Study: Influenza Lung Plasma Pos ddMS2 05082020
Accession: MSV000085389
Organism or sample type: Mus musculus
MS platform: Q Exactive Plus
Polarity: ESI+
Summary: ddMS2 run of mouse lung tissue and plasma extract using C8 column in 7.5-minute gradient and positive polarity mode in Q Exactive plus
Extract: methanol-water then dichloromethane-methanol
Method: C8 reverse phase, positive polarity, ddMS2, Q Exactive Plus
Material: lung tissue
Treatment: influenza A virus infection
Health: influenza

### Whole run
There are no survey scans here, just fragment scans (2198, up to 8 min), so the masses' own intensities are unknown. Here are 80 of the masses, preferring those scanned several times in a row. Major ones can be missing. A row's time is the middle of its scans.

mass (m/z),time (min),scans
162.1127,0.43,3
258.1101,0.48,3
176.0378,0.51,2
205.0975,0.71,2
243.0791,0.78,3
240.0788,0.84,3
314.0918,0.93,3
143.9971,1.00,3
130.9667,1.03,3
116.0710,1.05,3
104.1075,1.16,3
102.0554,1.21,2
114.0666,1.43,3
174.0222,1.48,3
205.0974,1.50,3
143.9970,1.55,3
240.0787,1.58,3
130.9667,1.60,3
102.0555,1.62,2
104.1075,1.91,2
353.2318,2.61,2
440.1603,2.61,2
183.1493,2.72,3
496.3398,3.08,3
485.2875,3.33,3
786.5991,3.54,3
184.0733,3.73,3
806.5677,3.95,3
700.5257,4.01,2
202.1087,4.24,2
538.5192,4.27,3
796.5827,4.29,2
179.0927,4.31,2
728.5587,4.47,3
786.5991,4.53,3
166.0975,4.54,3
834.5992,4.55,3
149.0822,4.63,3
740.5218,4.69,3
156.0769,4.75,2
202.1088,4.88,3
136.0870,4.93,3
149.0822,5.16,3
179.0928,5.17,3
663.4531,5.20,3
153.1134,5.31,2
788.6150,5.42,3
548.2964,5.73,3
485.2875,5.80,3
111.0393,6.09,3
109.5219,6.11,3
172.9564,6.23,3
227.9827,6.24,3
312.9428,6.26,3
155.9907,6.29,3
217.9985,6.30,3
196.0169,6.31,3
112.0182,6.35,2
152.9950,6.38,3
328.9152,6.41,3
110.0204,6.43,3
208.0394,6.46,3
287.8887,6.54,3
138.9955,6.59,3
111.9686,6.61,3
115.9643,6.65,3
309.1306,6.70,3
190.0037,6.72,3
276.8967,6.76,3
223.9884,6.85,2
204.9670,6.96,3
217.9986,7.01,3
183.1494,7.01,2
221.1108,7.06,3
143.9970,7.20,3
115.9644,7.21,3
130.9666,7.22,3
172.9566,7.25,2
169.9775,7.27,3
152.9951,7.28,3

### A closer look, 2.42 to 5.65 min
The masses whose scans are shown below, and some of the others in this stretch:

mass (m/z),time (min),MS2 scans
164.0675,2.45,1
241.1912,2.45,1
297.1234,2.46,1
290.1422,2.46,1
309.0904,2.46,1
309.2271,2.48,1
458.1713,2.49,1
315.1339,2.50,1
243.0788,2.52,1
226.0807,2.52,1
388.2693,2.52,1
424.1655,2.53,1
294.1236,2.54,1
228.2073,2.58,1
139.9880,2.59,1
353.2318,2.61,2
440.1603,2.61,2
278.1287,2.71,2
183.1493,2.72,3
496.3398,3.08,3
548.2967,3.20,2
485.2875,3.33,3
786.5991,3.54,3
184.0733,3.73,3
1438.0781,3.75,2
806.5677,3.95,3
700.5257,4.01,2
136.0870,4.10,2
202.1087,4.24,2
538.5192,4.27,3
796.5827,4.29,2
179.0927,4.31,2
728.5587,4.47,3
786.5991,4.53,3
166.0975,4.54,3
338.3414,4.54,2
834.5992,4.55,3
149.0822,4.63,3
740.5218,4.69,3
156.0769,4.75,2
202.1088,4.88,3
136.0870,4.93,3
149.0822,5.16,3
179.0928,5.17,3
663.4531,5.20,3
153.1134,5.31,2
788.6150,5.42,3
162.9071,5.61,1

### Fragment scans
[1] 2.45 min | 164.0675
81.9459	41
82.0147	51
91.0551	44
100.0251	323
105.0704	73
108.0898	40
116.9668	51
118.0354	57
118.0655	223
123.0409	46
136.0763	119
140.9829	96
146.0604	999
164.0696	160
Low-mass fragments fit 105.0704 C8H9+. No formula scored well. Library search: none.

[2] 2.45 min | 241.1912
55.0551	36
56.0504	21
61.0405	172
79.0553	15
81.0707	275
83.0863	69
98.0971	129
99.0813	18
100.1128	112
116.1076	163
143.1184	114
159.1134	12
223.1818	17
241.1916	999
Composition C13H25N2O2+; not identified further. A better scan would help confirm this.

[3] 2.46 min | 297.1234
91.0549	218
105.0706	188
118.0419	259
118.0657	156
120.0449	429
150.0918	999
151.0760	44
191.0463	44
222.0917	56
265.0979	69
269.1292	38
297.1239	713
Assigned ions: 150.0918 C9H12NO+, 120.0449 C7H6NO+. C17H17N2O3+; most likely C17H16N2O3 as [M+H]+. No structure assigned.

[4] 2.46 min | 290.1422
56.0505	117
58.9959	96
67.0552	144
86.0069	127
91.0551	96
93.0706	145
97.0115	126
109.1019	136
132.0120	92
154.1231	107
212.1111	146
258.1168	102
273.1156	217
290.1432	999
Precursor loses CH4O to 258.1168. Fragments: 212.1111 C11H18NOS+, 109.1019 C8H13+, 93.0706 C7H9+, 67.0552 C5H7+. C13H24NO4S+; most likely C13H23NO4S as [M+H]+. No structure assigned. Likely class: Carboxylic acids and derivatives.
Chance of each structure for C13H23NO4S [M+H]+: COC(=O)CCCCCCCC1NC(C(=O)O)CS1 (in silico), p=0.19; other, p=0.81

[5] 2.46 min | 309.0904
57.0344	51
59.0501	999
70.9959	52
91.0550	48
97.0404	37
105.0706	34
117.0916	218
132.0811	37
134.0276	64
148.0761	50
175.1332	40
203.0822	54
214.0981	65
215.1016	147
Low-mass fragments fit 117.0916 C6H13O2+, 59.0501 C3H7O+, 57.0344 C3H5O+. Formula candidates: C14H17N2O4S+, score 0.56. The first would be C14H16N2O4S as [M+H]+. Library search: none.

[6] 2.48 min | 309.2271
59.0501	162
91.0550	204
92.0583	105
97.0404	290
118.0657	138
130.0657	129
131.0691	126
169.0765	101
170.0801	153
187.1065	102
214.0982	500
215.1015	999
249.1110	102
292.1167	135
Fragments: 91.0550 C7H7+, 59.0501 C3H7O+. Ion formula probably C15H33O6+.

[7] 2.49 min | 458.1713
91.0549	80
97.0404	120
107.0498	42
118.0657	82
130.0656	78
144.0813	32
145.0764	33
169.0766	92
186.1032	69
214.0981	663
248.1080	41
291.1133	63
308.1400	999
Assigned ions: 308.1400 C18H18N3O2+, 214.0981 C12H12N3O+, 169.0766 C11H9N2+, 118.0657 C8H8N+, 97.0404 C4H5N2O+, 91.0549 C7H7+. Ion formula probably C26H24N3O5+.

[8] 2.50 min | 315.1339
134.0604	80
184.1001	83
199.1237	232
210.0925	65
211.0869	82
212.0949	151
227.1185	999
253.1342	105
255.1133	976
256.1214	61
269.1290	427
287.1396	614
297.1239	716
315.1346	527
Precursor loses CO to 287.1396, CH2O2 to 269.1290, C2H4O2 to 255.1133. Assigned product ions: 297.1239 C17H17N2O3+, 287.1396 C16H19N2O3+, 255.1133 C15H15N2O2+, 227.1185 C14H15N2O+. [M+H]+ of C17H18N2O4; a weak lead is C=CC1=C(C)C(=O)NC1=Cc1[nH]c(C=O)c(CCC(=O)O)c1C or something close to it. Likely class: Tetrapyrroles and derivatives.
Chance of each structure for C17H18N2O4 [M+H]+: C=CC1=C(C)C(=O)NC1=Cc1[nH]c(C=O)c(CCC(=O)O)c1C, p=0.41; C=CC1=C(C)C(=Cc2[nH]c(C=O)c(CCC(=O)O)c2C)NC1=O, p=0.23; other, p=0.36

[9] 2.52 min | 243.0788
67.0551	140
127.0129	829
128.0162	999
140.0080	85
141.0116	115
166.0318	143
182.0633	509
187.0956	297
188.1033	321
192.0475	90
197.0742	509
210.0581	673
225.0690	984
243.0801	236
Precursor loses H2O to 225.0690, CH2O2 to 197.0742. Low-mass fragments fit 67.0551 C5H7+. No formula scored well. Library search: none.

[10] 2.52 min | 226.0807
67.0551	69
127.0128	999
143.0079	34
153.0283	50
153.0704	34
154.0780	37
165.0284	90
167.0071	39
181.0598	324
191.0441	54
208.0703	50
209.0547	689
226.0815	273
Precursor loses NH3 to 209.0547, CH3NO to 181.0598. Formula candidates: C7H13N3NaO4+, score 0.09. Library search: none.

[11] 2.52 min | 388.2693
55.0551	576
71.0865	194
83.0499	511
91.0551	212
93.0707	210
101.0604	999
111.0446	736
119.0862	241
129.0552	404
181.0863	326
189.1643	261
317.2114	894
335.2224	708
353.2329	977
Fragments: 353.2329 C20H33O5+, 101.0604 C5H9O2+. Tentatively 6-keto-PGF1a, CCCCCC(O)C=CC1C(O)CC(O)C1CC(=O)CCCCC(=O)O (C20H34O6, [M+NH4]+). Likely class: Fatty Acyls.
Chance of each structure for C20H34O6 [M+NH4]+: 6-keto-PGF1a, CCCCCC(O)C=CC1C(O)CC(O)C1CC(=O)CCCCC(=O)O, p=0.61; CCCCCC(O)C=CC1C(O)CC2OC(C(O)CCCC(=O)O)CC21, p=0.05; CCCCCC=CCC(O)C=CC(O)C1CC(O)C(CCCC(=O)O)O1, p=0.04; other, p=0.30

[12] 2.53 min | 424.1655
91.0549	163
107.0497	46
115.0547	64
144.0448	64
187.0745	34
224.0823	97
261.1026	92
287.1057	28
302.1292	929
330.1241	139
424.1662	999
Assigned ions: 261.1026 C17H13N2O+, 224.0823 C13H10N3O+, 144.0448 C9H6NO+, 91.0549 C7H7+. Composition C26H22N3O3+; not identified further.

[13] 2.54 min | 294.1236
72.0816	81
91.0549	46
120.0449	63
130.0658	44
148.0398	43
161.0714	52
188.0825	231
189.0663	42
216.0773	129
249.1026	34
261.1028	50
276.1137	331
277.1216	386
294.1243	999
Precursor loses H2O to 276.1137, C6H6 to 216.0773. Assigned product ions: 276.1137 C17H14N3O+, 216.0773 C11H10N3O2+, 188.0825 C10H10N3O+. Tentatively 4-(6-benzyl-4-hydroxy-5-iminopyrazin-2-yl)phenol, N=c1c(Cc2ccccc2)nc(-c2ccc(O)cc2)cn1O (C17H15N3O2, [M+H]+).
Chance of each structure for C17H15N3O2 [M+H]+: 4-(6-benzyl-4-hydroxy-5-iminopyrazin-2-yl)phenol, N=c1c(Cc2ccccc2)nc(-c2ccc(O)cc2)cn1O, p=0.56; N=c1c(Cc2ccccc2)nc(-c2cccc(O)c2)cn1O (in silico), p=0.03; other, p=0.41

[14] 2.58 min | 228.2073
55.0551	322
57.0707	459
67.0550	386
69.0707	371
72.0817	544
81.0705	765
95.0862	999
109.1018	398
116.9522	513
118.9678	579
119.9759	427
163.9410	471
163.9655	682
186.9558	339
Composition C12H26N3O+; not identified further. A better scan would help confirm this.

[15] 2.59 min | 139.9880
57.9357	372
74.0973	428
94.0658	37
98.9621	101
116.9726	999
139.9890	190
Likely inorganic or metal-containing ion. A better scan would help confirm this.

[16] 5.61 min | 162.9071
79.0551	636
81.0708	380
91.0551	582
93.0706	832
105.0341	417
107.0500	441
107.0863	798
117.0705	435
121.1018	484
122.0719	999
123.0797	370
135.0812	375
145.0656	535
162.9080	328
No formula scored well. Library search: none.

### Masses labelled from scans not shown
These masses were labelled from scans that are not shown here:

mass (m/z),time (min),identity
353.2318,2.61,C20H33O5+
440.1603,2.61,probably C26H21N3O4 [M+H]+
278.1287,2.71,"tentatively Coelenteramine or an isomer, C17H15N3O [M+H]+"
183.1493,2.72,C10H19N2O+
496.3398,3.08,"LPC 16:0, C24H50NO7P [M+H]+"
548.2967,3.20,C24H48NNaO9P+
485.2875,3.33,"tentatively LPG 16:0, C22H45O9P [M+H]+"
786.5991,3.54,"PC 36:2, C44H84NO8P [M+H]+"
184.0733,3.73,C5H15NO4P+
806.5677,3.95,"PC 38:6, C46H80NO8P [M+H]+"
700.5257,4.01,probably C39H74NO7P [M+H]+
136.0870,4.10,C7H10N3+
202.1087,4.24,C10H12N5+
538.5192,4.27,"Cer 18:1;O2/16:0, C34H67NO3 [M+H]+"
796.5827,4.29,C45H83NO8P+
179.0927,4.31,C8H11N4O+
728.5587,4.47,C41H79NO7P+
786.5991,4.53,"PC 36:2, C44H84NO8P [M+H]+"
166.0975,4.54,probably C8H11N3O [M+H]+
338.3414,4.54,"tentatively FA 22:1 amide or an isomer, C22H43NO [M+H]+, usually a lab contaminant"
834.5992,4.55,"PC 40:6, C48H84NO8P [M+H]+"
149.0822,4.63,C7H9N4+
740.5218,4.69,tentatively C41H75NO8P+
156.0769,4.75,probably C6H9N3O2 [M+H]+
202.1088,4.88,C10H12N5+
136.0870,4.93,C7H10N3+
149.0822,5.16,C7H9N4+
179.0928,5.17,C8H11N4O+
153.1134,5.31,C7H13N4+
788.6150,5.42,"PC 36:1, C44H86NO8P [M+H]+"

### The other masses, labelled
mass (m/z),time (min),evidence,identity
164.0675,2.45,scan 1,no label
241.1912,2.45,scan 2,probably C13H25N2O2+
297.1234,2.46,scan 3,probably C17H16N2O3 [M+H]+
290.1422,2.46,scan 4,probably C13H23NO4S [M+H]+
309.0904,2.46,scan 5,no label
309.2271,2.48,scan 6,tentatively C15H33O6+
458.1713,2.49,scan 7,tentatively C26H24N3O5+
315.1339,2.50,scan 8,"tentatively C=CC1=C(C)C(=O)NC1=Cc1[nH]c(C=O)c(CCC(=O)O)c1C or an isomer, C17H18N2O4 [M+H]+"
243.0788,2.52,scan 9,no label
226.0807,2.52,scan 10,no label
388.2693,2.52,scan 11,"tentatively 6-keto-PGF1a, C20H34O6 [M+NH4]+"
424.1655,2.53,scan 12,probably C26H22N3O3+
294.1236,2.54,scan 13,"tentatively 4-(6-benzyl-4-hydroxy-5-iminopyrazin-2-yl)phenol, C17H15N3O2 [M+H]+"
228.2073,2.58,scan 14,probably C12H26N3O+
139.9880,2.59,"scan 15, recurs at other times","probably an inorganic or metal-containing ion (perhaps background, or a peak's tail)"
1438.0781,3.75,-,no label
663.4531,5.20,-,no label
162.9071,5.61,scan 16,no label